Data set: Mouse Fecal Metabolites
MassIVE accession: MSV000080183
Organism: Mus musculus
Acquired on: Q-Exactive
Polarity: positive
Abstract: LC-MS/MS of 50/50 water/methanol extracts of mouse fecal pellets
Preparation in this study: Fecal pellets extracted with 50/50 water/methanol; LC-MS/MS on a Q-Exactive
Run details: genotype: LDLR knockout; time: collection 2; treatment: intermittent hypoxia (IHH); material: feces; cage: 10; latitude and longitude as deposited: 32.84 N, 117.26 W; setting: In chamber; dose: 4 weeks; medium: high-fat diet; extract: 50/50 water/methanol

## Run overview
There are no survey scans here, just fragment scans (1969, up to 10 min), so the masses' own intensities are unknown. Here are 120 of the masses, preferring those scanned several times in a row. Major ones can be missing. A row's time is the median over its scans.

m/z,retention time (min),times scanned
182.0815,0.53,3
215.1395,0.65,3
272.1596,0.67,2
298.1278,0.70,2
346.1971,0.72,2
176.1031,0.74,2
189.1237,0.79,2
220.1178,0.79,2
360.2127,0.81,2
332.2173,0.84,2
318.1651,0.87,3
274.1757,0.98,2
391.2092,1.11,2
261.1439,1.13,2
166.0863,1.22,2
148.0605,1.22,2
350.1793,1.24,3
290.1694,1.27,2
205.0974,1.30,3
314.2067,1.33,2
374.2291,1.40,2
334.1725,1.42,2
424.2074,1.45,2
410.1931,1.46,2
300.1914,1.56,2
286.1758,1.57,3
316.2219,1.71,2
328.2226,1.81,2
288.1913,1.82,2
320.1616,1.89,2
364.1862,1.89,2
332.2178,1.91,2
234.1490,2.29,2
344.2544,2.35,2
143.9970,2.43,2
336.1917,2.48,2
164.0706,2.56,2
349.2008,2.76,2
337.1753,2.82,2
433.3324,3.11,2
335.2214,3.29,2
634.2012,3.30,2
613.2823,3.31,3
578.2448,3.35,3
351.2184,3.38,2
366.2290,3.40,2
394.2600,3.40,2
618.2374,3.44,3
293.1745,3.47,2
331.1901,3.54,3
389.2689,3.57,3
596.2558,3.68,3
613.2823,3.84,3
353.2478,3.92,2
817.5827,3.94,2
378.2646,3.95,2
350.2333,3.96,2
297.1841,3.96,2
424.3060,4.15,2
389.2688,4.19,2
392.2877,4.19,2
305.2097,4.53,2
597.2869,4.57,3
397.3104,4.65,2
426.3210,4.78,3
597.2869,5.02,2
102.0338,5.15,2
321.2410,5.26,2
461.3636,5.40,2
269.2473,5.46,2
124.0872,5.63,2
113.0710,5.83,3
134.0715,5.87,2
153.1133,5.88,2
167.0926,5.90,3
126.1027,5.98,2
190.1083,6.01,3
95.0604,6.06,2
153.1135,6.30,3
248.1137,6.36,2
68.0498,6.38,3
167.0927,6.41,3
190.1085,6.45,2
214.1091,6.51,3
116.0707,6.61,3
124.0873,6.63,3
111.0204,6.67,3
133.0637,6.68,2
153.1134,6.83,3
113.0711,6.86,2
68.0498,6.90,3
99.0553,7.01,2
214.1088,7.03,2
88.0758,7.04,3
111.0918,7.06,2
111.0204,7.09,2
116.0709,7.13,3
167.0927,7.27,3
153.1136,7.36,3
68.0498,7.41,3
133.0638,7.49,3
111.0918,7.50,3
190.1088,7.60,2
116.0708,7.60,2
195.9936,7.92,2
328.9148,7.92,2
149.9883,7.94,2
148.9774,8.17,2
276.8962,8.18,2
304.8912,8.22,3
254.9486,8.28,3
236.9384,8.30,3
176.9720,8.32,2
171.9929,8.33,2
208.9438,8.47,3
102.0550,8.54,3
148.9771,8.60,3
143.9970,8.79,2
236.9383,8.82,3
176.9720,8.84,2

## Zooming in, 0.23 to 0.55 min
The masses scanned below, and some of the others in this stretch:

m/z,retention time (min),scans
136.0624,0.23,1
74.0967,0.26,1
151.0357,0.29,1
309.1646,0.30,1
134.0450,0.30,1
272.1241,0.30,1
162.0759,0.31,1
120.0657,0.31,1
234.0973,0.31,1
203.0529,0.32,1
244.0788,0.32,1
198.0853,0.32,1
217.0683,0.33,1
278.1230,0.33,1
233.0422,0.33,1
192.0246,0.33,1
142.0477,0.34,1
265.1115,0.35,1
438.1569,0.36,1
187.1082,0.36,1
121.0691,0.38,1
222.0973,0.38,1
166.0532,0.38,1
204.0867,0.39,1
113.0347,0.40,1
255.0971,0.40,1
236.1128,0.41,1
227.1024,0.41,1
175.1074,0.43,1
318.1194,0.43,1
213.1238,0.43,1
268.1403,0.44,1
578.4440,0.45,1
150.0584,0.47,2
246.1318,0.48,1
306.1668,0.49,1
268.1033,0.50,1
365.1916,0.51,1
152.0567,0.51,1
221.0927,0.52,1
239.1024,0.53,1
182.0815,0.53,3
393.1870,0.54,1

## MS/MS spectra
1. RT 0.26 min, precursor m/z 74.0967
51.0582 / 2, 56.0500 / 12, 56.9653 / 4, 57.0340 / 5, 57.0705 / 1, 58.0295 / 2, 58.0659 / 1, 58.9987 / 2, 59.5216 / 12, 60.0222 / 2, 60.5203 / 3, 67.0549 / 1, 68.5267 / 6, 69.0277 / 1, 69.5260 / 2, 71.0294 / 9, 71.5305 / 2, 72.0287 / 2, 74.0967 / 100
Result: Ion formula probably C4H12N+.

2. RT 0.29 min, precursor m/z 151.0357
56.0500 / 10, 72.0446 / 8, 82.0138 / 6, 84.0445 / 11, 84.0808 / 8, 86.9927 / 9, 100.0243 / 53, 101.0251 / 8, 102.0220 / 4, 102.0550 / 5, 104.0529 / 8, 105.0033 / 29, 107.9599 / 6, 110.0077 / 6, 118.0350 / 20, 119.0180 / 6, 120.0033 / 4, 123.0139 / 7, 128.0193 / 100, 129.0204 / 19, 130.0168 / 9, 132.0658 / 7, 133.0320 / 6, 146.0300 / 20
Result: Probably not a sample metabolite as such: magnesium adduct ion, MgC5H7N2O2+.

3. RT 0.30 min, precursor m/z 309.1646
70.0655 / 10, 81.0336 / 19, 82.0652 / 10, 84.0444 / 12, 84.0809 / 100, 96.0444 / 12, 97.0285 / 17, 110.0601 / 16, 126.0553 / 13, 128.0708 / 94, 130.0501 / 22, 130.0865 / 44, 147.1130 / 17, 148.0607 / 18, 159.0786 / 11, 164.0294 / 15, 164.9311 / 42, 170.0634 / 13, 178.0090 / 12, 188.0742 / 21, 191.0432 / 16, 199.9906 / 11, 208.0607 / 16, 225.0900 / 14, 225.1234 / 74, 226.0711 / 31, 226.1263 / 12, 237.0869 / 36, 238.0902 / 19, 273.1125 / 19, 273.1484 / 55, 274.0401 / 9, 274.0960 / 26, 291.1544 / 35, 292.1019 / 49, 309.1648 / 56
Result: [M+H]+ of C12H24N2O7; best candidate, uncertain: fructosyl-lysine, NC(CCCCNCC(=O)C(O)C(O)C(O)CO)C(=O)O.
Assigned peaks:
  70.0655: C4H8N+
  81.0336: C5H5O+
  82.0652: C5H8N+
  84.0444: C4H6NO+
  84.0809: C5H10N+
  96.0444: C5H6NO+
  97.0285: C5H5O2+
  110.0601: C6H8NO+
  126.0553: C6H8NO2+
  128.0708: C6H10NO2+
  130.0501: C5H8NO3+
  130.0865: C6H12NO2+
  147.1130: C6H15N2O2+
  148.0607: C5H10NO4+
  225.1234: C11H17N2O3+
  291.1544: C12H23N2O6+ (H2O lost)
  309.1648: precursor
Ranked candidates for C12H24N2O7 [M+H]+:
  fructosyl-lysine, NC(CCCCNCC(=O)C(O)C(O)C(O)CO)C(=O)O 56%
  not listed 44%

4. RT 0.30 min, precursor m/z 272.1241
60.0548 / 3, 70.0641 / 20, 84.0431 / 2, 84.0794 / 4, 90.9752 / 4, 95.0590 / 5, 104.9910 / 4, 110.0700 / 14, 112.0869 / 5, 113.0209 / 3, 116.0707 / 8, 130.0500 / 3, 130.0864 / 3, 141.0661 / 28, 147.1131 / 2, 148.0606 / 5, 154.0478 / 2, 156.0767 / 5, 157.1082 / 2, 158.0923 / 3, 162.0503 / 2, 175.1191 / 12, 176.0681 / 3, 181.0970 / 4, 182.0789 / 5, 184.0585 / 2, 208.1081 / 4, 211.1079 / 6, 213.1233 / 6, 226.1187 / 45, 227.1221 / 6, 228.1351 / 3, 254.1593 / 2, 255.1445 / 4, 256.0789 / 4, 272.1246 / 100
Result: Ion formula probably C11H18N3O5+. This scan alone may not settle the call.
Assigned peaks:
  112.0869: C5H10N3+
  116.0707: C5H10NO2+
  130.0500: C5H8NO3+
  130.0864: C6H12NO2+
  141.0661: C6H9N2O2+
  147.1131: C6H15N2O2+
  148.0606: C5H10NO4+
  156.0767: C6H10N3O2+
  158.0923: C6H12N3O2+
  162.0503: C4H8N3O4+
  181.0970: C9H13N2O2+ (C2H5NO3 lost)
  208.1081: C10H14N3O2+ (CH2O2 + H2O lost)
  211.1079: C10H15N2O3+ (CH3NO2 lost)
  213.1233: C10H17N2O3+ (CHNO2 lost)
  226.1187: C10H16N3O3+ (CH2O2 lost)
  228.1351: C10H18N3O3+ (CO2 lost)
  272.1246: precursor

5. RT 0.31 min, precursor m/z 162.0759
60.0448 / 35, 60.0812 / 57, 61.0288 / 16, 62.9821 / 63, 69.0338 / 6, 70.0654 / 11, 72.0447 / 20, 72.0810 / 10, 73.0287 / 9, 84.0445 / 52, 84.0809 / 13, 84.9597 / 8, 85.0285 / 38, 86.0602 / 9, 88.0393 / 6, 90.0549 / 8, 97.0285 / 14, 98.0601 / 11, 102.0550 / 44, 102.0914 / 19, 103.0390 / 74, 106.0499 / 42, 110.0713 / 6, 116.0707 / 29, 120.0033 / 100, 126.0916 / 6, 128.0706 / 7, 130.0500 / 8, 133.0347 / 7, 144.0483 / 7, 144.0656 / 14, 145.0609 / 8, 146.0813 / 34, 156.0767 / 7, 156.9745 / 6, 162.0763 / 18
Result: Likely formula C6H11NO4 ([M+H]+, ion C6H12NO4+).
Assigned peaks:
  60.0448: C2H6NO+
  60.0812: C3H10N+
  61.0288: C2H5O2+
  69.0338: C4H5O+ (C2H7NO3 lost)
  70.0654: C4H8N+ (C2H4O4 lost)
  72.0447: C3H6NO+ (C3H6O3 lost)
  72.0810: C4H10N+ (C2H2O4 lost)
  73.0287: C3H5O2+ (C3H7NO2 lost)
  84.0445: C4H6NO+ (C2H6O3 lost)
  84.0809: C5H10N+ (CH2O4 lost)
  85.0285: C4H5O2+ (C2H7NO2 lost)
  86.0602: C4H8NO+ (C2H4O3 lost)
  88.0393: C3H6NO2+ (C3H6O2 lost)
  90.0549: C3H8NO2+ (C3H4O2 lost)
  97.0285: C5H5O2+
  98.0601: C5H8NO+ (CH2O2 + H2O lost)
  102.0550: C4H8NO2+ (C2H4O2 lost)
  103.0390: C4H7O3+ (C2H5NO lost)
  106.0499: C3H8NO3+ (C3H4O lost)
  116.0707: C5H10NO2+ (CH2O2 lost)
  130.0500: C5H8NO3+ (CH4O lost)
  144.0656: C6H10NO3+ (H2O lost)
  162.0763: precursor
Ranked candidates:
  Glucosamine, NC1C(O)OC(CO)C(O)C1O as [M+H-H2O]+ 8%
  4-amino-6,8-dioxabicyclo[3.2.1]octane-2,3-diol, NC1C2OCC(O2)C(O)C1O as [M+H]+ 6%
  3-(hydroxymethyl)-2-oxa-7-azabicyclo[4.1.0]heptane-4,5-diol, OCC1OC2NC2C(O)C1O as [M+H]+ 6%
  2-amino-6-(hydroxymethyl)oxane-3,4,5-triol, NC1OC(CO)C(O)C(O)C1O as [M+H-H2O]+ 4%
  not listed 76%

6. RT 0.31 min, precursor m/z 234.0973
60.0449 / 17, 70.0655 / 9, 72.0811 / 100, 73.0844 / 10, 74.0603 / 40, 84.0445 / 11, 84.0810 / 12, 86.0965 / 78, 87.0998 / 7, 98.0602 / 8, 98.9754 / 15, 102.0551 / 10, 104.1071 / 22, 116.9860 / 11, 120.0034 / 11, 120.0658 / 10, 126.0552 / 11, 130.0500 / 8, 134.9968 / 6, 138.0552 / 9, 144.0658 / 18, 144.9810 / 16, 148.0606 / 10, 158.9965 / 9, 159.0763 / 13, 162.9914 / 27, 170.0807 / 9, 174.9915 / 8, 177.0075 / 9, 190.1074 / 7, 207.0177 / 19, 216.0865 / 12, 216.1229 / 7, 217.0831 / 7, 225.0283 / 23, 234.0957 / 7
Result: Ion formula probably C9H16NO6+.
Assigned peaks:
  60.0449: C2H6NO+
  70.0655: C4H8N+
  72.0811: C4H10N+
  74.0603: C3H8NO+
  84.0445: C4H6NO+
  84.0810: C5H10N+
  86.0965: C5H12N+
  98.0602: C5H8NO+
  102.0551: C4H8NO2+
  104.1071: C5H14NO+
  120.0658: C4H10NO3+
  126.0552: C6H8NO2+
  130.0500: C5H8NO3+
  138.0552: C7H8NO2+
  144.0658: C6H10NO3+ (C3H6O3 lost)
  148.0606: C5H10NO4+ (C4H6O2 lost)
  170.0807: C8H12NO3+ (CH2O2 + H2O lost)
  190.1074: C8H16NO4+ (CO2 lost)
  216.0865: C9H14NO5+ (H2O lost)
  234.0957: precursor

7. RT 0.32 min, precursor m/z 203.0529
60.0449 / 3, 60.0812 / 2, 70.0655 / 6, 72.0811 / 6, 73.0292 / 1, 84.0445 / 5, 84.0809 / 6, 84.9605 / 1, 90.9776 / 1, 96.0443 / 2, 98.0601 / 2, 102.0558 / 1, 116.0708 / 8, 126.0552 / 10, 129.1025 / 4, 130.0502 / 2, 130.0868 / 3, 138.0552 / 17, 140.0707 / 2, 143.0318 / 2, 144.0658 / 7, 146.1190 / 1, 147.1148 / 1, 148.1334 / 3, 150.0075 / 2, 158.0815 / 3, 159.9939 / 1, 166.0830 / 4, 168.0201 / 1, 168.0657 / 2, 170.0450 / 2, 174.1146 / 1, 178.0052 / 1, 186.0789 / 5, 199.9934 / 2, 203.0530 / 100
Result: Low-mass fragments fit 130.0502 C5H8NO3+, 84.0445 C4H6NO+, 73.0292 C3H5O2+, 60.0449 C2H6NO+. Often a marker: 84.0445 (glutamate or glutamine fragment); isomers are possible.

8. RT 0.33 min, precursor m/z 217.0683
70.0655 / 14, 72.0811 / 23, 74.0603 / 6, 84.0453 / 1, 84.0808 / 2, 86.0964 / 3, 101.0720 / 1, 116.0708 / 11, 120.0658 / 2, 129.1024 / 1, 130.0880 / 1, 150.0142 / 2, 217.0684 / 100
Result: Low-mass fragments fit 74.0603 C3H8NO+, 70.0655 C4H8N+. Often a marker: 70.0655 (proline immonium); isomers are possible.

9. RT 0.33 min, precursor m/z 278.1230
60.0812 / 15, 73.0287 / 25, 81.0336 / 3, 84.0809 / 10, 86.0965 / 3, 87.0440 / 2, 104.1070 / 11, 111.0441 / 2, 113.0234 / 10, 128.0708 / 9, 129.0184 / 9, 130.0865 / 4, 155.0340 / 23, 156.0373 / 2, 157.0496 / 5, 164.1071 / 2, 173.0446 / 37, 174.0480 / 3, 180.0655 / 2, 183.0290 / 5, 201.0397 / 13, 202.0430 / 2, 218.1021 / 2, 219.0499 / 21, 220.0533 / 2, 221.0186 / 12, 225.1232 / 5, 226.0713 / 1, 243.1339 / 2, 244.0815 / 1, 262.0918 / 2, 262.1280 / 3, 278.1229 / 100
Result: Ion formula probably C11H20NO7+.
Assigned peaks:
  60.0812: C3H10N+
  73.0287: C3H5O2+
  81.0336: C5H5O+
  84.0809: C5H10N+
  86.0965: C5H12N+
  87.0440: C4H7O2+
  104.1070: C5H14NO+
  111.0441: C6H7O2+
  113.0234: C5H5O3+
  128.0708: C6H10NO2+
  129.0184: C5H5O4+
  130.0865: C6H12NO2+
  157.0496: C7H9O4+
  164.1071: C10H14NO+
  173.0446: C7H9O5+
  180.0655: C9H10NO3+
  183.0290: C8H7O5+
  201.0397: C8H9O6+
  218.1021: C9H16NO5+ (C2H4O2 lost)
  219.0499: C8H11O7+ (C3H9N lost)
  226.0713: C10H12NO5+
  244.0815: C10H14NO6+
  262.0918: C10H16NO7+ (CH4 lost)
  278.1229: precursor

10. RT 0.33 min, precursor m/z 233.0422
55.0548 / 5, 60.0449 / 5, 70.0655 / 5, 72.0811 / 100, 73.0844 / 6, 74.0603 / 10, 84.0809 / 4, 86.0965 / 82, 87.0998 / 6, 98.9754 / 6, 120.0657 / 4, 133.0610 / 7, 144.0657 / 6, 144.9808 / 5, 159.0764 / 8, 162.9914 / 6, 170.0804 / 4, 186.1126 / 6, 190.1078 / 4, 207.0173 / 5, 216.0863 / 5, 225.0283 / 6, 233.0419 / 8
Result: Low-mass fragments fit 144.0657 C6H10NO3+, 74.0603 C3H8NO+, 72.0811 C4H10N+.

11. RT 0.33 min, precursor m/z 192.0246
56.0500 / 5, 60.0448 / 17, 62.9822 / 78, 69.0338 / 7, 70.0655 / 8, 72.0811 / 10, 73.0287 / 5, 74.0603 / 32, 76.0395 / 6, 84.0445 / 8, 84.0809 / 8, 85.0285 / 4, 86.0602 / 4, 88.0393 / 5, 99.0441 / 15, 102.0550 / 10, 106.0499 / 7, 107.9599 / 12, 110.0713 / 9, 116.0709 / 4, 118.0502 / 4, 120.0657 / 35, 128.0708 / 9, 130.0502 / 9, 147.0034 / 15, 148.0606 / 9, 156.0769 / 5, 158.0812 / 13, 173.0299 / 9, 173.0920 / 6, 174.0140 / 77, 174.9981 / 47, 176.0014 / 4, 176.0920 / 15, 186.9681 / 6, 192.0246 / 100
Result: Losses from the precursor: NH3 to 174.9981, H2O to 174.0140, CH3NO to 147.0034, C5H7NO3 to 62.9822.

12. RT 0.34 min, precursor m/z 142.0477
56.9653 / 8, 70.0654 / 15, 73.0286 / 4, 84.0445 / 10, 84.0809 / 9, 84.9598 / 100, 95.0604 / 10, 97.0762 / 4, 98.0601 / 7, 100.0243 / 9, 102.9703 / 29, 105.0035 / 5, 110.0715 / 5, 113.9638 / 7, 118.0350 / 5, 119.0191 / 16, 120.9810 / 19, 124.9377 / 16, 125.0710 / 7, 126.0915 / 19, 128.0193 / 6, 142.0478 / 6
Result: Ion formula probably C4H9NNaO3+. This spectrum alone may not be enough to confirm it. Much of the strong signal is not assigned to this ion.

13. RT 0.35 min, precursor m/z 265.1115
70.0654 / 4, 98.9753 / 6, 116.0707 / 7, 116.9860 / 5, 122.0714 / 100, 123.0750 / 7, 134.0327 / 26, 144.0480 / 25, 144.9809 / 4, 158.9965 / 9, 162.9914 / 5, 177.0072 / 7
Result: Composition C12H17N4OS+; not identified further. Likely class: Diazines. This scan alone may not settle the call.
Assigned peaks:
  70.0654: C4H8N+
  122.0714: C6H8N3+
  144.0480: C6H10NOS+

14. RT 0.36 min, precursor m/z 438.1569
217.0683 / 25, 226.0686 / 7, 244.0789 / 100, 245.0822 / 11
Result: Ranked ion formulas (unconfirmed): C21H28NO7S+, score 0.17.

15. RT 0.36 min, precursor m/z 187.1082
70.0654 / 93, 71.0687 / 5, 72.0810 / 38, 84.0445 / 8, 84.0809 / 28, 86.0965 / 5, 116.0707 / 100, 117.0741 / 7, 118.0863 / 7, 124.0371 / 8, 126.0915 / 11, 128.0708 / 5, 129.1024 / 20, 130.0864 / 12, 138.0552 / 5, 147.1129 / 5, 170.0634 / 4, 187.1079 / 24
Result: Likely Alanyl-proline, CC(N)C(=O)N1CCCC1C(=O)O or a close isomer (C8H14N2O3, [M+H]+). Likely class: Carboxylic acids and derivatives.
Assigned peaks:
  70.0654: C4H8N+
  72.0810: C4H10N+
  84.0445: C4H6NO+
  84.0809: C5H10N+
  86.0965: C5H12N+
  116.0707: C5H10NO2+ (C3H5NO lost)
  118.0863: C5H12NO2+ (C3H3NO lost)
  126.0915: C7H12NO+ (CH3NO2 lost)
  128.0708: C6H10NO2+ (C2H5NO lost)
  129.1024: C6H13N2O+ (C2H2O2 lost)
  130.0864: C6H12NO2+ (C2H3NO lost)
  138.0552: C7H8NO2+
  187.1079: precursor

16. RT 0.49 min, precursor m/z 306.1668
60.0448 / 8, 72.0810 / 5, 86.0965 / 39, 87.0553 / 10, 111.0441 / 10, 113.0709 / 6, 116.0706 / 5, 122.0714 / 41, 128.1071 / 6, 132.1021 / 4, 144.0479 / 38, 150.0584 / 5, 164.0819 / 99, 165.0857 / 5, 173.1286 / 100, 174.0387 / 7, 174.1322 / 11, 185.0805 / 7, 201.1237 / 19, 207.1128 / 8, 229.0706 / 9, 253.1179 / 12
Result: Likely formula C12H23N3O6 ([M+H]+, ion C12H24N3O6+). Likely class: Polypeptides.
Assigned peaks:
  60.0448: C2H6NO+
  72.0810: C4H10N+
  86.0965: C5H12N+
  87.0553: C3H7N2O+
  111.0441: C6H7O2+
  113.0709: C5H9N2O+
  116.0706: C5H10NO2+
  122.0714: C6H8N3+
  128.1071: C7H14NO+
  132.1021: C6H14NO2+
  164.0819: C8H10N3O+
  173.1286: C8H17N2O2+
  174.0387: C6H8NO5+
  185.0805: C9H13O4+
  201.1237: C9H17N2O3+
  207.1128: C11H15N2O2+
  253.1179: C12H17N2O4+ (2 H2O + NH3 lost)

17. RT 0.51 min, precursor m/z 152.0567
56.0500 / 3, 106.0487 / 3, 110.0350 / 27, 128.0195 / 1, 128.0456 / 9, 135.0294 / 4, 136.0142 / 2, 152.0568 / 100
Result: Composition C5H6N5O+; not identified further. Likely class: Imidazopyrimidines.
Assigned peaks:
  56.0500: C3H6N+ (C2N4O lost)
  110.0350: C4H4N3O+ (CH2N2 lost)
  135.0294: C5H3N4O+ (NH3 lost)
  152.0568: precursor

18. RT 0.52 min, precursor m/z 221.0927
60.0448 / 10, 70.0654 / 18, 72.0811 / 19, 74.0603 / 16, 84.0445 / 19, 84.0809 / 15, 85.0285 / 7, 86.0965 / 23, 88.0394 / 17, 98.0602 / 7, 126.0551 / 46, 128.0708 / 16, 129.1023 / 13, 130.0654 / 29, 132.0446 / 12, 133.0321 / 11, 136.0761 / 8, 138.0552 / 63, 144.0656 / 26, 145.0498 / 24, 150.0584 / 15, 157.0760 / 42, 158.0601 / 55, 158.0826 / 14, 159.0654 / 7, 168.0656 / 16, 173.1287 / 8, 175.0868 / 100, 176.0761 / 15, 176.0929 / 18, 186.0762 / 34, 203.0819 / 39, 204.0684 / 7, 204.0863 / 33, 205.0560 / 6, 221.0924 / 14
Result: Likely formula C11H12N2O3 ([M+H]+, ion C11H13N2O3+).
Assigned peaks:
  60.0448: C2H6NO+
  70.0654: C4H8N+
  74.0603: C3H8NO+
  84.0445: C4H6NO+
  84.0809: C5H10N+
  85.0285: C4H5O2+
  88.0394: C3H6NO2+
  98.0602: C5H8NO+
  126.0551: C6H8NO2+ (C5H5NO lost)
  128.0708: C6H10NO2+ (C5H3NO lost)
  130.0654: C9H8N+ (C2H5NO3 lost)
  132.0446: C8H6NO+ (C3H7NO2 lost)
  136.0761: C8H10NO+ (C3H3NO2 lost)
  138.0552: C7H8NO2+ (C4H5NO lost)
  144.0656: C6H10NO3+ (C5H3N lost)
  157.0760: C10H9N2+ (CH2O2 + H2O lost)
  158.0601: C10H8NO+ (CH5NO2 lost)
  168.0656: C8H10NO3+ (C3H3N lost)
  175.0868: C10H11N2O+ (CH2O2 lost)
  203.0819: C11H11N2O2+ (H2O lost)
  221.0924: precursor

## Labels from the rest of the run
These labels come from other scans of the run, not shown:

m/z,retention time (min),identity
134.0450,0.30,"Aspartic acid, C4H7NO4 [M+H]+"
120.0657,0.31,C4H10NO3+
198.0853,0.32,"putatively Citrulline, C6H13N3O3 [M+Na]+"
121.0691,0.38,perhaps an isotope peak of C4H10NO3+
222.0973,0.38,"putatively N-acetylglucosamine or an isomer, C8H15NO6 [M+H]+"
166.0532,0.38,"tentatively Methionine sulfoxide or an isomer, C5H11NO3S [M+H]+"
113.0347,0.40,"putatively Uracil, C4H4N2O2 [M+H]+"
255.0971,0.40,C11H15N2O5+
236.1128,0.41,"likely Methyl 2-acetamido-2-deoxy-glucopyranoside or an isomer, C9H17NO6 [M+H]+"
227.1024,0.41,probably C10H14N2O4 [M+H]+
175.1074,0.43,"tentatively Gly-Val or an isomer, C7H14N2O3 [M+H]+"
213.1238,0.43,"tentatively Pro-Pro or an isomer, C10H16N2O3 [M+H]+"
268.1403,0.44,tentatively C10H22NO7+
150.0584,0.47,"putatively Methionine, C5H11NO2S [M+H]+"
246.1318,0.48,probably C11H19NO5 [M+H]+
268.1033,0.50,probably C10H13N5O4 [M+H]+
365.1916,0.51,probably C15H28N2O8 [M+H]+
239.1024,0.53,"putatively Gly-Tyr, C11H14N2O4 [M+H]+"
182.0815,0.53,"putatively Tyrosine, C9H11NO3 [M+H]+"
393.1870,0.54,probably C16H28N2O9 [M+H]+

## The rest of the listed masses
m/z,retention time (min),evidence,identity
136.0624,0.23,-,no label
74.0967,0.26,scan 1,tentatively C4H12N+
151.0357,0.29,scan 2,probably a magnesium adduct ion
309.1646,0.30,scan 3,"tentatively fructosyl-lysine, C12H24N2O7 [M+H]+"
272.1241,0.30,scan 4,tentatively C11H18N3O5+
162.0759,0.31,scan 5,probably C6H11NO4 [M+H]+
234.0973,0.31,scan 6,tentatively C9H16NO6+
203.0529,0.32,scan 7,no label
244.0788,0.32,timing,probably [M+Na]+ of the molecule that gives 222.0973 (putatively N-acetylglucosamine or an isomer)
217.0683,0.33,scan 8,no label
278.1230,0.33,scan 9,tentatively C11H20NO7+
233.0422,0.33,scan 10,no label
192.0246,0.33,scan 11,no label
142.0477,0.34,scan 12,tentatively C4H9NNaO3+ (the spectrum may be mixed)
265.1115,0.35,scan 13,probably C12H17N4OS+
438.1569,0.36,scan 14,no label
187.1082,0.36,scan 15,"likely Alanyl-proline or an isomer, C8H14N2O3 [M+H]+"
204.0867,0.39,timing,probably [M+H-H2O]+ of the molecule that gives 222.0973 (putatively N-acetylglucosamine or an isomer)
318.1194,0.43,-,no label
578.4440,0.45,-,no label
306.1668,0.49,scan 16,probably C12H23N3O6 [M+H]+
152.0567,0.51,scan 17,C5H6N5O+
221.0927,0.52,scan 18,probably C11H12N2O3 [M+H]+

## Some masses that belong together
- At 0.38 min, 3 masses probably come from one molecule, putatively N-acetylglucosamine or an isomer (C8H15NO6): 222.0973 [M+H]+, 244.0788 [M+Na]+ and 204.0867 [M+H-H2O]+.